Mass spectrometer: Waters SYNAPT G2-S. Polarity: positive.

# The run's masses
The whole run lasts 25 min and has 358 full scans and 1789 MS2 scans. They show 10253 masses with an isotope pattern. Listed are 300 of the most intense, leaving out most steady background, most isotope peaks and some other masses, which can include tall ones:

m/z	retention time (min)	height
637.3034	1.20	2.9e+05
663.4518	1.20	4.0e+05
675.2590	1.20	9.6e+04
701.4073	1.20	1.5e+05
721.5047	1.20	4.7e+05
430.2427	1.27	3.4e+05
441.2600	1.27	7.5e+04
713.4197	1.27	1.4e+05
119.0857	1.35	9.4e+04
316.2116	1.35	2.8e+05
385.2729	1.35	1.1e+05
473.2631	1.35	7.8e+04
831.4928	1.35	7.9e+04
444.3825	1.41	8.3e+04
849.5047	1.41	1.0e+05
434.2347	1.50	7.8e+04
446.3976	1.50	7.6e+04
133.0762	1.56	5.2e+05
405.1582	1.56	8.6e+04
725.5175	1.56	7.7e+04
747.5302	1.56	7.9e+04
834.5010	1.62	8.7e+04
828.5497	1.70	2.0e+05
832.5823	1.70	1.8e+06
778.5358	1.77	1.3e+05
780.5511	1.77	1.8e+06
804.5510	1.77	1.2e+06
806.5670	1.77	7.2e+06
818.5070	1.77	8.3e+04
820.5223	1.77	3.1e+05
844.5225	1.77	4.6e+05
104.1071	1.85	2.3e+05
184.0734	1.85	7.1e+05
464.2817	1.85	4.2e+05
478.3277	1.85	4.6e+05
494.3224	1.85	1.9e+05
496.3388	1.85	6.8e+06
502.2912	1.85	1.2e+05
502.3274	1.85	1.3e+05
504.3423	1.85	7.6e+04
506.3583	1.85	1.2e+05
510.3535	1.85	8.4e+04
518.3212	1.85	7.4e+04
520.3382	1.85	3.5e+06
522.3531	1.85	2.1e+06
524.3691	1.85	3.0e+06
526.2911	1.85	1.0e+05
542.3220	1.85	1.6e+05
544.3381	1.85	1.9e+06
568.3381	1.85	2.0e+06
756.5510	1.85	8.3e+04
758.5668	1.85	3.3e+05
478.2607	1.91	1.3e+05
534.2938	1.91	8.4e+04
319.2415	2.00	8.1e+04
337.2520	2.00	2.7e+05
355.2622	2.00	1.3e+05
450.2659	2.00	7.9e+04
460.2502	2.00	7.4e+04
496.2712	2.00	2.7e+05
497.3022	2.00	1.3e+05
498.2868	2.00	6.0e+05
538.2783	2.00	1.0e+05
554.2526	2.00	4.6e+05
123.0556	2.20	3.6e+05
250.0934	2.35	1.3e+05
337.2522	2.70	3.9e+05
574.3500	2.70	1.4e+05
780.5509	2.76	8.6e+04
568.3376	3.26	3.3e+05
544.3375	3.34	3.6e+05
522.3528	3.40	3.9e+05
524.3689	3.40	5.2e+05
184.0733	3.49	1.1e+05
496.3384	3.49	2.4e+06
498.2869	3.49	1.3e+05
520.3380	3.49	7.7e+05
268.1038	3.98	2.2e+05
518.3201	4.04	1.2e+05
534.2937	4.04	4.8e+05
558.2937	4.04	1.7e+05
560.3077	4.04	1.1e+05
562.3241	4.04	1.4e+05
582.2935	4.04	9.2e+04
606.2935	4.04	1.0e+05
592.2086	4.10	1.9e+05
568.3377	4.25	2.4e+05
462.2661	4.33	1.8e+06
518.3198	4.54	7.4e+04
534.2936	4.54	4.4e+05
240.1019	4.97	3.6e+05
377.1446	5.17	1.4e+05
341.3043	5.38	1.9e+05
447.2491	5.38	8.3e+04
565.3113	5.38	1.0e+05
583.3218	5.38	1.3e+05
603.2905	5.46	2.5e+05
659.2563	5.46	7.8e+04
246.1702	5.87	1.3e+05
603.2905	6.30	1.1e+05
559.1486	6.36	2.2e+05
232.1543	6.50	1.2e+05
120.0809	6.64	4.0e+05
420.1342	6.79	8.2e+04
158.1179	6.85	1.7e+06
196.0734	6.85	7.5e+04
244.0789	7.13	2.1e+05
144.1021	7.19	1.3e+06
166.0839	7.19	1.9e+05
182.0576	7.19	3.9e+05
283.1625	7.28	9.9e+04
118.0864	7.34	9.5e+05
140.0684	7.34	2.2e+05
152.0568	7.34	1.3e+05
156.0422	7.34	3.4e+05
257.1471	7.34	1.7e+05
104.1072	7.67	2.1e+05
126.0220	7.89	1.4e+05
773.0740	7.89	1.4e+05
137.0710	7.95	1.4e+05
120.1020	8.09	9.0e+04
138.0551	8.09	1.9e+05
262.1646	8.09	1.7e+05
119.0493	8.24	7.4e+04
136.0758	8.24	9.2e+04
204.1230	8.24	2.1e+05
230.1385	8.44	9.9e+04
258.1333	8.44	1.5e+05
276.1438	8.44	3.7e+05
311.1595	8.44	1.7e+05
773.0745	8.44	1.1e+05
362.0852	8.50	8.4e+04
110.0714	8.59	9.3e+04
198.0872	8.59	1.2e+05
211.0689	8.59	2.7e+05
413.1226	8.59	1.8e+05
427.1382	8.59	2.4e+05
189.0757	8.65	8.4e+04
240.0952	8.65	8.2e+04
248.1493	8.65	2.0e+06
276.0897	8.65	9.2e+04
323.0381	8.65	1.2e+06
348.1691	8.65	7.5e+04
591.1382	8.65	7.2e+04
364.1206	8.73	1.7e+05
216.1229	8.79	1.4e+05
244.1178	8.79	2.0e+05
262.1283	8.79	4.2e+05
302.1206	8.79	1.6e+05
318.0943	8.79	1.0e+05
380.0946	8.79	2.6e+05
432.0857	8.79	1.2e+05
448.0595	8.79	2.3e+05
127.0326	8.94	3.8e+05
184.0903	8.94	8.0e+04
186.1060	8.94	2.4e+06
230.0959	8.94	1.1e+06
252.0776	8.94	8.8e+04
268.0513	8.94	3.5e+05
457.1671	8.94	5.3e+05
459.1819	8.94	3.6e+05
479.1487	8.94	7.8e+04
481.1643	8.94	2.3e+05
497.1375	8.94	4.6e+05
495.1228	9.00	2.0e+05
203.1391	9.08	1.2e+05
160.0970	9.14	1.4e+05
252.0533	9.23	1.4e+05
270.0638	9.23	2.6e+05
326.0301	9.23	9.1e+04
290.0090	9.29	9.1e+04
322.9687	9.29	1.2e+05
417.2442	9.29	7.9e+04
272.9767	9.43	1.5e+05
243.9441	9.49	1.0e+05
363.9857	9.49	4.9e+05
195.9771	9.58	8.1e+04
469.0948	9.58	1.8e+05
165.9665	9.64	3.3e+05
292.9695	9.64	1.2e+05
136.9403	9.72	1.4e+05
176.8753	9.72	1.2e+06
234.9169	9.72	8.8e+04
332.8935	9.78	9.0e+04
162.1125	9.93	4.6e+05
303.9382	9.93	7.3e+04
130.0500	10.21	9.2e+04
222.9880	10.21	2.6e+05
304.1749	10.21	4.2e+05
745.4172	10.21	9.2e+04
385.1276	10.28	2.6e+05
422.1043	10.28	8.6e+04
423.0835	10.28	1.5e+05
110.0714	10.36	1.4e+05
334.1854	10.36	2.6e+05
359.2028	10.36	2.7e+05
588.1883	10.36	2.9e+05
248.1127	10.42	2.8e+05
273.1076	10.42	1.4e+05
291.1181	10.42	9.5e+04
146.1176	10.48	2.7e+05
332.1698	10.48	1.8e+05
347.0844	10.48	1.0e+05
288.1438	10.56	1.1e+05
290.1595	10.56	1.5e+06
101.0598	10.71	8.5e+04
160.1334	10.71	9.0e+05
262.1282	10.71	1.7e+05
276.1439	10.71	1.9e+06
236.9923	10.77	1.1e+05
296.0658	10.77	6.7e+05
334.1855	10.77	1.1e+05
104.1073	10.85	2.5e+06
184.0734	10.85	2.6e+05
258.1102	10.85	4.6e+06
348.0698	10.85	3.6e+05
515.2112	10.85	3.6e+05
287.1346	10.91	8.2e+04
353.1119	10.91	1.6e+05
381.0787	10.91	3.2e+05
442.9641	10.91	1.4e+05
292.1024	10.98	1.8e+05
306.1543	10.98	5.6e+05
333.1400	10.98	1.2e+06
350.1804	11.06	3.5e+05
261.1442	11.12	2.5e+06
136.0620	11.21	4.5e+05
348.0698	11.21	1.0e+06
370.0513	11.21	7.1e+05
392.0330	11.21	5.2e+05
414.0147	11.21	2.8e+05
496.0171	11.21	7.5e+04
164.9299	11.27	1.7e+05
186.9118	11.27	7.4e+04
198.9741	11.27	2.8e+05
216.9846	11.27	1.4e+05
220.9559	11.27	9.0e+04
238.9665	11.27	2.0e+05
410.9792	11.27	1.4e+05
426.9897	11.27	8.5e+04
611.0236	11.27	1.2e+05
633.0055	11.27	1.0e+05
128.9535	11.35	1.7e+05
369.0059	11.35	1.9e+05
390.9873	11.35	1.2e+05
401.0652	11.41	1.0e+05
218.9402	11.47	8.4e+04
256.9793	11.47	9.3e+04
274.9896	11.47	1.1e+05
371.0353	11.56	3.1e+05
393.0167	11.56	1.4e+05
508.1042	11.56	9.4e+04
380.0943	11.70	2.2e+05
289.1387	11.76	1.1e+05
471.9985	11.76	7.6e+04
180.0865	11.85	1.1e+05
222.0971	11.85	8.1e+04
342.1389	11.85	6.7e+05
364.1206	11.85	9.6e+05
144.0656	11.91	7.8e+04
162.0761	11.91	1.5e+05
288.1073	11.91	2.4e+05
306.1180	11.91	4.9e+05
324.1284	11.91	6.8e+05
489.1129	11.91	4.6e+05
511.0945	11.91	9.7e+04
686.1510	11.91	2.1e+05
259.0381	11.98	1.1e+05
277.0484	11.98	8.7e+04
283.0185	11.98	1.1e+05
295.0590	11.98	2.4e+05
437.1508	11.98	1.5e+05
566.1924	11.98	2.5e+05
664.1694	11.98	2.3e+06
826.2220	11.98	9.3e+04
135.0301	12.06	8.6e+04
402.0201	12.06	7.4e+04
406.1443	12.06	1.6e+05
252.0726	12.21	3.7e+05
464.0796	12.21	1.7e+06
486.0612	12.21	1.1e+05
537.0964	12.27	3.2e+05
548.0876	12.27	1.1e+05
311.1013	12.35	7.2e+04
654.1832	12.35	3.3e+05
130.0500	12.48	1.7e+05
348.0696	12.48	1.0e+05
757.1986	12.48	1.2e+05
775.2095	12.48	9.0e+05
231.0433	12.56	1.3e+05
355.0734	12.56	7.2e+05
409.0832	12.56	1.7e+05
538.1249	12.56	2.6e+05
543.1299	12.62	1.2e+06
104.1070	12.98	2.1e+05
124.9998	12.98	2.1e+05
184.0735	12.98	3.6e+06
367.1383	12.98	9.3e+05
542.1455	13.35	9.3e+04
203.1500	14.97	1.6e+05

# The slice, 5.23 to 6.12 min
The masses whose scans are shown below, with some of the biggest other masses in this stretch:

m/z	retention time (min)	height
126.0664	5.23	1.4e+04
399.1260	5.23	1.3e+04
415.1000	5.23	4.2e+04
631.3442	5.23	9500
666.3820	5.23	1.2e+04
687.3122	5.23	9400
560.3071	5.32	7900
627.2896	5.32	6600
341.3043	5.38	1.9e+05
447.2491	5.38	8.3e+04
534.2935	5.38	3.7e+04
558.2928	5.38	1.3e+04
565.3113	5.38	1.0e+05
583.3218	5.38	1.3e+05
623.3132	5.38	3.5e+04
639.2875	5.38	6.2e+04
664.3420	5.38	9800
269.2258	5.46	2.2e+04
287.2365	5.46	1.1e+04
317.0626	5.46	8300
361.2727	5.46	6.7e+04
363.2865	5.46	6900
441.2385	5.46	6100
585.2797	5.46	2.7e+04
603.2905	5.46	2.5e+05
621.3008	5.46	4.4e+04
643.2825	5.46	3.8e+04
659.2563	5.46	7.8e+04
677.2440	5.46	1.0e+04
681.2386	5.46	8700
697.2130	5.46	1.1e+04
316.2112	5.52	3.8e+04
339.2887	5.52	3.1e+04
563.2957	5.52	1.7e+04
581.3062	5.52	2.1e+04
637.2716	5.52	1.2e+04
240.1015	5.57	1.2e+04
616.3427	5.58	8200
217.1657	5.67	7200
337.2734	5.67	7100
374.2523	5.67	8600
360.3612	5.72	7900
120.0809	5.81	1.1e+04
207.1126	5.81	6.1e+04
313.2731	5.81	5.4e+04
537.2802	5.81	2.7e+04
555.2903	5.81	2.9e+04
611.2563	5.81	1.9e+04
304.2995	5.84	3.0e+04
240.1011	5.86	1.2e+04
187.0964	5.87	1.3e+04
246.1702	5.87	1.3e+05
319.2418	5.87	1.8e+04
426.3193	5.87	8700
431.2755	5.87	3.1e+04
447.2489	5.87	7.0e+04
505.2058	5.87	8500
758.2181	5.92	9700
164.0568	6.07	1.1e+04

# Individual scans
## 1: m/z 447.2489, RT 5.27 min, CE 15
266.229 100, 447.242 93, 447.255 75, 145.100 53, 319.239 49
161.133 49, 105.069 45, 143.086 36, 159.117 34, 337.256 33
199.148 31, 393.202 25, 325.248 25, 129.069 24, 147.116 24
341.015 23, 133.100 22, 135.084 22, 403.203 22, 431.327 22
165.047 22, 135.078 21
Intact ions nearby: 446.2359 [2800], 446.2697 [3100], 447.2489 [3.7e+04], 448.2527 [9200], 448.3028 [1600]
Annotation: Tentative composition C24H40KO5+. Another ion of the same compound would help confirm this.

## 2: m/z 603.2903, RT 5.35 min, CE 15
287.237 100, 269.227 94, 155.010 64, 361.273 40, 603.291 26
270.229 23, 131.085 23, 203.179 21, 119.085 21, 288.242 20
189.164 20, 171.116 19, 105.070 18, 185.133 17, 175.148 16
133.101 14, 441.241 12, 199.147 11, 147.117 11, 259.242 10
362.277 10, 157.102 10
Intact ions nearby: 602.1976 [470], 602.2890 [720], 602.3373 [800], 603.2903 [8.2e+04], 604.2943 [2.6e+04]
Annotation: Tentative composition C29H48O11P+. (p = 0.73).
Peak formulas, by exact mass: 105.070 C8H9+; 119.085 C9H11+; 131.085 C10H11+; 133.101 C10H13+; 147.117 C11H15+; 155.010 C3H8O5P+; 157.102 C12H13+; 171.116 C13H15+; 175.148 C13H19+; 185.133 C14H17+; 189.164 C14H21+; 199.147 C15H19+; 203.179 C15H23+; 259.242 C19H31+; 269.227 C20H29+; 287.237 C20H31O+; 361.273 C23H37O3+; 441.241 C23H38O6P+; 603.291 C29H48O11P+ (precursor)

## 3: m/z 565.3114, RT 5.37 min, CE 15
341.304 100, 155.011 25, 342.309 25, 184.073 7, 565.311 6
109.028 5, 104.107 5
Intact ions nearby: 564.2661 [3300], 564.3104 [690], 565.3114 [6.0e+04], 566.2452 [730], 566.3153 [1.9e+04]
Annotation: Tentatively the lipid LPI 18:0 (C27H53O12P, [M+H-2H2O]+). (p = 0.58).
Peak formulas, by exact mass: 109.028 C6H5O2+; 155.011 C3H8O5P+; 341.304 C21H41O3+; 565.311 C27H50O10P+ (precursor)

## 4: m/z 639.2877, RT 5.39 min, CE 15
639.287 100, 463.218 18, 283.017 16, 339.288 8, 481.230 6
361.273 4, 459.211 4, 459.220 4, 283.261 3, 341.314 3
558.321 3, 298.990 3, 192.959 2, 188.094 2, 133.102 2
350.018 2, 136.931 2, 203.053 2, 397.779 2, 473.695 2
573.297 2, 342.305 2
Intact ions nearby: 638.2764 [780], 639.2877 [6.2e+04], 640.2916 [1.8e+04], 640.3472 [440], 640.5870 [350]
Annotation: Low-mass fragments fit 133.102 C10H13+.

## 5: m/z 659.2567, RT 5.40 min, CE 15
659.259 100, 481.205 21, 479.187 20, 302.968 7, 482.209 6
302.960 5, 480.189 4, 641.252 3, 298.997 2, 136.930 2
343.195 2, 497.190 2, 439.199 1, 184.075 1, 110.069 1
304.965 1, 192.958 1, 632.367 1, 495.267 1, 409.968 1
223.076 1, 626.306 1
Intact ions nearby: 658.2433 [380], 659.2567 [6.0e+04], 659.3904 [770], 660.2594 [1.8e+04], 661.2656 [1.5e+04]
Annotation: Tentative composition C29H49KO12P+. Another ion of the same compound would help confirm this.

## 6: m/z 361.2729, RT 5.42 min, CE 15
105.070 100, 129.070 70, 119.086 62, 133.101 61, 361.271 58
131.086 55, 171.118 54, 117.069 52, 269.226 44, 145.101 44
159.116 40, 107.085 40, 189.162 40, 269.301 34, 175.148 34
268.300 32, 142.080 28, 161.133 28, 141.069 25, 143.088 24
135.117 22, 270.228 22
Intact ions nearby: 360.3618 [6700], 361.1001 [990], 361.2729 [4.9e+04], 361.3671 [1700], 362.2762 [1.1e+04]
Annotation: Elutes with scan 2, which has this ion among its fragments, so it may be a piece broken off in the ion source. Without that clue: Formula candidates: C23H37O3+ 0.90. If C23H37O3+: peaks explained: 269.226 C20H29+, 175.148 C13H19+, 171.118 C13H15+, 161.133 C12H17+, 159.116 C12H15+, 145.101 C11H13+, 141.069 C11H9+, 135.117 C10H15+, 133.101 C10H13+, 131.086 C10H11+, 129.070 C10H9+, 119.086 C9H11+, 117.069 C9H9+, 107.085 C8H11+, 105.070 C8H9+. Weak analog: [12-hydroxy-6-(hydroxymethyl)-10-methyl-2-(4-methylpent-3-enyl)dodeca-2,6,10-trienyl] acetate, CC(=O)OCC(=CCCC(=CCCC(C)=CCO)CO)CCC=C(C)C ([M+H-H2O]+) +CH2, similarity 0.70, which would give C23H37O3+.

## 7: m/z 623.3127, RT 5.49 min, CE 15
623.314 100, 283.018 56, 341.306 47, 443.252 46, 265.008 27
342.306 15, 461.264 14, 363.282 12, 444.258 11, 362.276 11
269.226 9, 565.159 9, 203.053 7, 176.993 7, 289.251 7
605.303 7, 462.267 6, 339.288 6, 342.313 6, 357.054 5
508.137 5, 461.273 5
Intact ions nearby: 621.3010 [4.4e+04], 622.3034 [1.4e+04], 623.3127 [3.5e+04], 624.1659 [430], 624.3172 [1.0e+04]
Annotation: Probably LPI 18:0, C27H53O12P, as [M+Na]+. (p = 0.85).
Peak formulas, by exact mass: 176.993 C3H7NaO5P+; 203.053 C6H12NaO6+; 265.008 C6H11NaO8P+; 269.226 C20H29+; 283.018 C6H13NaO9P+; 289.251 C18H34NaO+; 339.288 C19H40NaO3+; 341.306 C21H41O3+; 443.252 C21H41NaO6P+; 461.264 C21H43NaO7P+; 605.303 C27H51NaO11P+; 623.314 C27H53NaO12P+ (precursor)

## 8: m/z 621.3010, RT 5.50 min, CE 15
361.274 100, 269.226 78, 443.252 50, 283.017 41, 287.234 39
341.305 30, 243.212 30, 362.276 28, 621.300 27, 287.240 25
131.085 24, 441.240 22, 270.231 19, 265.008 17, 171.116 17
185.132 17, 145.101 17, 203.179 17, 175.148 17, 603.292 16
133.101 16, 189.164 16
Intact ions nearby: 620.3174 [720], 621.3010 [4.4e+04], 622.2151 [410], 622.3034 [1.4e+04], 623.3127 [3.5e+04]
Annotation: Elutes with scan 5, and together they fit one molecule, C29H49O12P, as [M+K]+ there and [M+H]+ here. Probably LPI 20:4, C29H49O12P, as [M+H]+. (p = 0.77).
Peak formulas, by exact mass: 131.085 C10H11+; 133.101 C10H13+; 145.101 C11H13+; 171.116 C13H15+; 175.148 C13H19+; 185.132 C14H17+; 189.164 C14H21+; 203.179 C15H23+; 243.212 C18H27+; 269.226 C20H29+; 341.305 C21H41O3+; 361.274 C23H37O3+; 441.240 C23H38O6P+; 603.292 C29H48O11P+; 621.300 C29H50O12P+ (precursor)

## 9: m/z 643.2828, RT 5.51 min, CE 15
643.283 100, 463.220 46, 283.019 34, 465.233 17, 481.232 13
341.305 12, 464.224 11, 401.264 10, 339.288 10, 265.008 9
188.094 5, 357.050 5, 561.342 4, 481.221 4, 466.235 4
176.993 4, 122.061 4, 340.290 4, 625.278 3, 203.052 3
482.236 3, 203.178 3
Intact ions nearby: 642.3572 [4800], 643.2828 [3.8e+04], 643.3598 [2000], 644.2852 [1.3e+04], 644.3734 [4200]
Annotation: Appears at about the same time as scan 8, and the two masses fit one molecule, C29H49O12P, as [M+H]+ there and [M+Na]+ here. Probably LPI 20:4, C29H49O12P, as [M+Na]+. Another ion of the same compound would help confirm this. (p = 0.73).
Peak formulas, by exact mass: 176.993 C3H7NaO5P+; 203.052 C6H12NaO6+; 265.008 C6H11NaO8P+; 283.019 C6H13NaO9P+; 341.305 C21H41O3+; 463.220 C23H37NaO6P+; 481.232 C23H39NaO7P+; 625.278 C29H47NaO11P+; 643.283 C29H49NaO12P+ (precursor)

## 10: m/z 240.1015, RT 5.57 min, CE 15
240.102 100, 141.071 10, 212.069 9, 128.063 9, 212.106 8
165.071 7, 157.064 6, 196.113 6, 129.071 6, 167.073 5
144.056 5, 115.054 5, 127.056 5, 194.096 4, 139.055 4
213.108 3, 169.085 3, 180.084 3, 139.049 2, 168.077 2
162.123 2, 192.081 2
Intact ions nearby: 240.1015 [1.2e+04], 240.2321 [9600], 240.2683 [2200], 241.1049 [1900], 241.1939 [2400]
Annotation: Tentative composition C15H14NO2+. The spectrum may be mixed.

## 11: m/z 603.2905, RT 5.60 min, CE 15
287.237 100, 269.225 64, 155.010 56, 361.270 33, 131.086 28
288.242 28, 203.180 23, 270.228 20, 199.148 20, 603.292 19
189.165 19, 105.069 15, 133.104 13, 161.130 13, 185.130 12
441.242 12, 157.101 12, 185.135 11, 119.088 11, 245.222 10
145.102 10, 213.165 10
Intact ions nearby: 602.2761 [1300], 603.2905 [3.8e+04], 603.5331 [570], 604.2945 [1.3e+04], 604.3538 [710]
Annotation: Comes out with scan 8, and the two masses fit one molecule, C29H49O12P, as [M+H]+ there and [M+H-H2O]+ here. Without that clue: Low-mass fragments fit 157.101 C12H13+, 145.102 C11H13+, 131.086 C10H11+.

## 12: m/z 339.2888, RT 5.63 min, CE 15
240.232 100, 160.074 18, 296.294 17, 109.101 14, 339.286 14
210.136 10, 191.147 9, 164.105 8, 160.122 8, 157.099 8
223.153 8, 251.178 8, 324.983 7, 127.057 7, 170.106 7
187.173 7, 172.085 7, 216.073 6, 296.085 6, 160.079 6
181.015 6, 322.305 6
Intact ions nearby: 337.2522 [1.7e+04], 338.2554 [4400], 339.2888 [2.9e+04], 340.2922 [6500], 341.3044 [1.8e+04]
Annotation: Tentative composition C21H39O3+. Possibly formed in the source. Much of the strong signal is not assigned to this ion.

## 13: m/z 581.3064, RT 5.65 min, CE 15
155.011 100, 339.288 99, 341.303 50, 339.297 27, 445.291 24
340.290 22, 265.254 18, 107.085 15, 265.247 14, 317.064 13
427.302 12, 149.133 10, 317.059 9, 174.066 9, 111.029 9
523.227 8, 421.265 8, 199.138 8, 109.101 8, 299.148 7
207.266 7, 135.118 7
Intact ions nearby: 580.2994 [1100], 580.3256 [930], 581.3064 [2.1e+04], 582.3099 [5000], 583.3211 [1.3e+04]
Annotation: Tentatively the lipid LPI 18:1 (C27H51O12P, [M+H-H2O]+). (p = 0.58).
Peak formulas, by exact mass: 107.085 C8H11+; 109.101 C8H13+; 111.029 C2H7O5+; 135.118 C10H15+; 149.133 C11H17+; 155.011 C3H8O5P+; 265.254 C18H33O+; 299.148 C15H23O6+; 339.288 C21H39O3+; 445.291 C20H46O8P+

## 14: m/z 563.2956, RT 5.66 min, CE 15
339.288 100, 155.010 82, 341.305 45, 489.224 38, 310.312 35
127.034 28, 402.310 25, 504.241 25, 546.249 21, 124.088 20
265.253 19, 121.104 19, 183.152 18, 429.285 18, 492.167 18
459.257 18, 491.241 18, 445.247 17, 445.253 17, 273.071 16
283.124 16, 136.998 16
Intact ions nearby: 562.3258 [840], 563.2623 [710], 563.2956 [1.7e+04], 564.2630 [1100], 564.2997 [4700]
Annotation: Tentative composition C27H48O10P+. Another ion of the same compound would help confirm this.

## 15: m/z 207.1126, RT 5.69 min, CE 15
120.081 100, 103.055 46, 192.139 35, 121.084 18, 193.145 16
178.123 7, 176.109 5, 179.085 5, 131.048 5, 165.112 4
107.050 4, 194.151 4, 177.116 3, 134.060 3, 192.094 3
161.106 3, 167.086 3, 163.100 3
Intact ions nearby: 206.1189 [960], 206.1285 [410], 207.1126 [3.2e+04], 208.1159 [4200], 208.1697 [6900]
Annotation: Tentative composition C11H15N2O2+. The call may need more than this one scan. (p = 0.77).
Peak formulas, by exact mass: 103.055 C8H7+; 120.081 C8H10N+; 131.048 C9H7O+
Chance of each structure for C11H14N2O2 [M+H]+: CC(=N)NC(Cc1ccccc1)C(=O)O (in silico) 0.14; not listed 0.86

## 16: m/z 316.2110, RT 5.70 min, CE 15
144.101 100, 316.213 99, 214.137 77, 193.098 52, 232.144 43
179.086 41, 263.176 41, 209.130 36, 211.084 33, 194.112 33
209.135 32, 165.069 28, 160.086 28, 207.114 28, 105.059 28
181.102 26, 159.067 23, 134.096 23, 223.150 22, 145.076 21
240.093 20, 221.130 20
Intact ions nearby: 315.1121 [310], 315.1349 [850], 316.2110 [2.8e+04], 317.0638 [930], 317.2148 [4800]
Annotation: Tentative composition C16H30NO5+. A better scan would help confirm this. Much of the strong signal is not assigned to this ion.

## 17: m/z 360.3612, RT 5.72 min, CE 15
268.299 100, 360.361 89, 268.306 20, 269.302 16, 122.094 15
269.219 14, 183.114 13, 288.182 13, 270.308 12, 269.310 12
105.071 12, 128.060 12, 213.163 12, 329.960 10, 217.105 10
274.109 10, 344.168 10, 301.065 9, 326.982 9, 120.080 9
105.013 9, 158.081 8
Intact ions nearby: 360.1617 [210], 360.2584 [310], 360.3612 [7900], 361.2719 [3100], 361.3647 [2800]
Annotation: Tentatively Cetalkonium, CCCCCCCCCCCCCCCC[N+](C)(C)Cc1ccccc1 or a related isomer (C25H46N, [M]+).

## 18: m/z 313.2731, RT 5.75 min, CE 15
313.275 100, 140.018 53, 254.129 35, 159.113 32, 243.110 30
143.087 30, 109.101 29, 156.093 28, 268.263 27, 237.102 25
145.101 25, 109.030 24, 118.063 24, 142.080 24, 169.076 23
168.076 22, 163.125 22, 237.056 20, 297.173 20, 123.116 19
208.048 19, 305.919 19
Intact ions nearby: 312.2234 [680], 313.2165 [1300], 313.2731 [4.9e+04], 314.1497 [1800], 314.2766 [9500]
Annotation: Tentative composition C19H37O3+. The call may need more than this one scan. Much of the strong signal is not assigned to this ion.

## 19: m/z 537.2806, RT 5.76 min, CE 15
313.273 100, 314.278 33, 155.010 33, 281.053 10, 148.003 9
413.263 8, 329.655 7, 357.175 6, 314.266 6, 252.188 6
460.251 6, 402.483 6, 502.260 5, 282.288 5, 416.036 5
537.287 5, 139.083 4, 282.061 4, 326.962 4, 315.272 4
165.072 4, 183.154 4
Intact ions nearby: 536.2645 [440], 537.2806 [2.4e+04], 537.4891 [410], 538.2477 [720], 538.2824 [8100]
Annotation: Tentatively the lipid LPI 16:0 (C25H49O12P, [M+H-2H2O]+). (p = 0.58).
Peak formulas, by exact mass: 155.010 C3H8O5P+; 313.273 C19H37O3+; 537.287 C25H46O10P+ (precursor)

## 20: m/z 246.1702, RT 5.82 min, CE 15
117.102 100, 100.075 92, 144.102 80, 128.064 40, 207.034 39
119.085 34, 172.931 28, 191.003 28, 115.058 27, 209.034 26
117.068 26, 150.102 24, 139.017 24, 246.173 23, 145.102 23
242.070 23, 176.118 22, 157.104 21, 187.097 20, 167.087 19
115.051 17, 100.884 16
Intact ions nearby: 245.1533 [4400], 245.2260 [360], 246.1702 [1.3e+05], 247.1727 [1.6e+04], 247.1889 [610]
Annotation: Tentative composition C12H24NO4+. A better scan would help confirm this. Much of the strong signal is not assigned to this ion.

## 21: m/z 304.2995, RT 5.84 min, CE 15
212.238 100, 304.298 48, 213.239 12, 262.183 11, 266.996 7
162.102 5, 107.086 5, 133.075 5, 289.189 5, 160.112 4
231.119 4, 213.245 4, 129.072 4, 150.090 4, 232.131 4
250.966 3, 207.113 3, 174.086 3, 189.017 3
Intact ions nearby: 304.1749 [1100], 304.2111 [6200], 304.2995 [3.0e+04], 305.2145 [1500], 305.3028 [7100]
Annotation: Tentatively Benzododecinium, CCCCCCCCCCCC[N+](C)(C)Cc1ccccc1 or a related isomer (C21H38N, [M]+). (p = 0.58). Class: Benzene and substituted derivatives.
Peak formulas, by exact mass: 107.086 C8H11+; 212.238 C14H30N+; 304.298 C21H38N+ (precursor)

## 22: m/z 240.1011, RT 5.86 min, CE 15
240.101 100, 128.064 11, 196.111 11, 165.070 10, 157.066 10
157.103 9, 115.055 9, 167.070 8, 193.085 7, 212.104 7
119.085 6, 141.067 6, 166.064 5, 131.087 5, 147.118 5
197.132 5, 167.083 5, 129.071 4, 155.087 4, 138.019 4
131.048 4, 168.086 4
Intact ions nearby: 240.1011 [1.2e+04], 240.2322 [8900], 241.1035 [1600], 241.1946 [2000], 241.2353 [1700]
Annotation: Tentative composition C15H14NO2+. A better scan would help confirm this. The spectrum may be mixed.

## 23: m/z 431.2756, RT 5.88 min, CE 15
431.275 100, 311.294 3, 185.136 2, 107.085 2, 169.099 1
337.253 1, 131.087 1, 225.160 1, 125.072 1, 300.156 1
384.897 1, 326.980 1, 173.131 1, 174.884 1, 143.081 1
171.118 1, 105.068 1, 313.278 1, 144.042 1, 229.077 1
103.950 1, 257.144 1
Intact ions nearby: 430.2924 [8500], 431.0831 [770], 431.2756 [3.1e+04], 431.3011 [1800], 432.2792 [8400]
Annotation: Tentative composition C24H40NaO5+.

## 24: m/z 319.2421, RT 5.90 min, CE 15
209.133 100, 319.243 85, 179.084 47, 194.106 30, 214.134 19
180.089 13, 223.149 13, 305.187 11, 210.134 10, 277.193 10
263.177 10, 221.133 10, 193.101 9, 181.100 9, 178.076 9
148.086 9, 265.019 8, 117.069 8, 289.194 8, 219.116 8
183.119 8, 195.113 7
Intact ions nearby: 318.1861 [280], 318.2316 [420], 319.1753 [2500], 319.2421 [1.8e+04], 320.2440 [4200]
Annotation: No annotation.

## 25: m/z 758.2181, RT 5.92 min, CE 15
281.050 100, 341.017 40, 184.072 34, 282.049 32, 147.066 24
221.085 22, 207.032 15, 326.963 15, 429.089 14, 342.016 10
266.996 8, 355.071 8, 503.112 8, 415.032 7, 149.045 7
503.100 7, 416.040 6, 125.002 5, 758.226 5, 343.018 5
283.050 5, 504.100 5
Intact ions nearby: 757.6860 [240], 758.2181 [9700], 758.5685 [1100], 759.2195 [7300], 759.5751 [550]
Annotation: Reads as siloxane background ion. (p = 0.95)

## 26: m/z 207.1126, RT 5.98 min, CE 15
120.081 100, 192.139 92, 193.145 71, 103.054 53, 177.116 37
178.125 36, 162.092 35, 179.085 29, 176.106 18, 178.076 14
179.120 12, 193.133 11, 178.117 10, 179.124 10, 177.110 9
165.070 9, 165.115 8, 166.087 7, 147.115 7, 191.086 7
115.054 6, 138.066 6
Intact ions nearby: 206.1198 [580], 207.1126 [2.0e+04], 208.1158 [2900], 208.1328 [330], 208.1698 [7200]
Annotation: Neutral losses: CH3NO to 162.092. Low-mass fragments fit 138.066 C6H8N3O+, 120.081 C8H10N+, 115.054 C9H7+, 103.054 C8H7+.

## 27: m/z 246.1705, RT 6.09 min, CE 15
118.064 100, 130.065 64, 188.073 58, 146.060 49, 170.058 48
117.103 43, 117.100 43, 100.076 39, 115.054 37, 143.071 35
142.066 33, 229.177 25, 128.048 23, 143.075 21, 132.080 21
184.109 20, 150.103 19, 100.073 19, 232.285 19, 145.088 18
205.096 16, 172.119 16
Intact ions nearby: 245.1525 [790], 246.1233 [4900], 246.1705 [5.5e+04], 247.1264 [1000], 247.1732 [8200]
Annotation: Tentative composition C12H24NO4+. A better scan would help confirm this. Much of the strong signal is not assigned to this ion.

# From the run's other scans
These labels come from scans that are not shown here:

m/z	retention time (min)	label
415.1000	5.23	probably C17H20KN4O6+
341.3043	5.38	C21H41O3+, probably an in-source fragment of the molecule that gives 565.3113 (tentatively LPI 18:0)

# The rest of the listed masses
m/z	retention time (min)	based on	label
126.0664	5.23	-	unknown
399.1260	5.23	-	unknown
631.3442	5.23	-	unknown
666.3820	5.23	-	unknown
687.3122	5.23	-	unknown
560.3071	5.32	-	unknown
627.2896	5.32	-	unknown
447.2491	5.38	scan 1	tentatively C24H40KO5+
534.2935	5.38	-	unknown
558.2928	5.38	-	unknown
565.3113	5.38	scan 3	tentatively LPI 18:0, C27H53O12P [M+H-2H2O]+
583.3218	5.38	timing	probably [M+H-H2O]+ of the molecule that gives 565.3113 (tentatively LPI 18:0)
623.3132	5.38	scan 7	likely LPI 18:0, C27H53O12P [M+Na]+
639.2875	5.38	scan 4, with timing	probably [M+K]+ of the molecule that gives 623.3132 (likely LPI 18:0)
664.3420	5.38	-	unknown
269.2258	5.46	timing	probably an in-source fragment of the molecule that gives 621.3008 (likely LPI 20:4)
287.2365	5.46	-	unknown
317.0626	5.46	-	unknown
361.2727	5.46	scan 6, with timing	probably an in-source fragment of the molecule that gives 621.3008 (likely LPI 20:4)
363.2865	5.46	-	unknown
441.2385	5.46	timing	probably an in-source fragment of the molecule that gives 621.3008 (likely LPI 20:4)
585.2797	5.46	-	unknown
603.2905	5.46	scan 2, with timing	probably [M+H-H2O]+ of the molecule that gives 621.3008 (likely LPI 20:4)
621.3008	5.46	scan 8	likely LPI 20:4, C29H49O12P [M+H]+
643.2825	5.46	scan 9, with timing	probably [M+Na]+ of the molecule that gives 621.3008 (likely LPI 20:4)
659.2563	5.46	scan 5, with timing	probably [M+K]+ of the molecule that gives 621.3008 (likely LPI 20:4)
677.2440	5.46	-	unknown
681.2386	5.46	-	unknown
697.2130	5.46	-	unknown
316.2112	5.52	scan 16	tentatively C16H30NO5+ (the spectrum may be mixed)
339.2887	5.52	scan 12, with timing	C21H39O3+, probably an in-source fragment of the molecule that gives 581.3062 (tentatively LPI 18:1)
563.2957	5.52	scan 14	tentatively C27H48O10P+
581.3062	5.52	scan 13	tentatively LPI 18:1, C27H51O12P [M+H-H2O]+
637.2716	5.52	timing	probably [M+K]+ of the molecule that gives 581.3062 (tentatively LPI 18:1)
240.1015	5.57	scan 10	tentatively C15H14NO2+ (the spectrum may be mixed)
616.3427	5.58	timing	probably [M+NH4]+ of the molecule that gives 581.3062 (tentatively LPI 18:1)
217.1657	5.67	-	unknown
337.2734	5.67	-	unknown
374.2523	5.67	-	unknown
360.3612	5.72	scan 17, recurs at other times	tentatively Cetalkonium or an isomer, C25H46N [M]+, usually a lab contaminant (perhaps background, or a peak's tail)
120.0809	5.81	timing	probably an in-source fragment of the molecule that gives 207.1126 (tentatively C11H15N2O2+)
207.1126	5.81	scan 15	tentatively C11H15N2O2+
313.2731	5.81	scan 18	tentatively C19H37O3+ (the spectrum may be mixed)
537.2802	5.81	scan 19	tentatively LPI 16:0, C25H49O12P [M+H-2H2O]+
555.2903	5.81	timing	probably [M+H-H2O]+ of the molecule that gives 537.2802 (tentatively LPI 16:0)
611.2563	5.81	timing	probably [M+K]+ of the molecule that gives 537.2802 (tentatively LPI 16:0)
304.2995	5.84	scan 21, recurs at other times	tentatively Benzododecinium or an isomer, C21H38N [M]+, usually a lab contaminant (perhaps background, or a peak's tail)
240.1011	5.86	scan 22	tentatively C15H14NO2+ (the spectrum may be mixed)
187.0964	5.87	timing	probably an in-source fragment of the molecule that gives 246.1702 (tentatively C12H24NO4+)
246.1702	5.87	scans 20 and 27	tentatively C12H24NO4+ (the spectrum may be mixed)
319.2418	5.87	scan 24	unknown
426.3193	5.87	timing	probably [M+NH4]+ of the molecule that gives 431.2755 (tentatively C24H40O5)
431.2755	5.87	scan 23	tentatively C24H40NaO5+, which with 426.3193 and 447.2489 fits [M+Na]+ of C24H40O5
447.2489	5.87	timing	probably [M+K]+ of the molecule that gives 431.2755 (tentatively C24H40O5)
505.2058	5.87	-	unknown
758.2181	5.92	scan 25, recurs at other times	probably a siloxane background ion (perhaps background, or a peak's tail)
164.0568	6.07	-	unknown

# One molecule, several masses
- At 5.38 min, 2 masses probably come from one molecule, likely LPI 18:0 (C27H53O12P): 623.3132 [M+Na]+ and 639.2875 [M+K]+.
- At 5.38 min, 3 masses probably come from one molecule, tentatively LPI 18:0 (C27H53O12P): 565.3113 [M+H-2H2O]+, 583.3218 [M+H-H2O]+ and 341.3043 fragment.
- At 5.46 min, 7 masses probably come from one molecule, likely LPI 20:4 (C29H49O12P): 621.3008 [M+H]+, 643.2825 [M+Na]+, 659.2563 [M+K]+, 603.2905 [M+H-H2O]+, 269.2258 fragment, 361.2727 fragment and 441.2385 fragment.
- At 5.52 min, 4 masses probably come from one molecule, tentatively LPI 18:1 (C27H51O12P): 581.3062 [M+H-H2O]+, 616.3427 [M+NH4]+, 637.2716 [M+K]+ and 339.2887 fragment.
- At 5.81 min, 3 masses probably come from one molecule, tentatively LPI 16:0 (C25H49O12P): 537.2802 [M+H-2H2O]+, 611.2563 [M+K]+ and 555.2903 [M+H-H2O]+.
- At 5.87 min, 3 masses probably come from one molecule, C24H40O5: 431.2755 [M+Na]+, 426.3193 [M+NH4]+ and 447.2489 [M+K]+.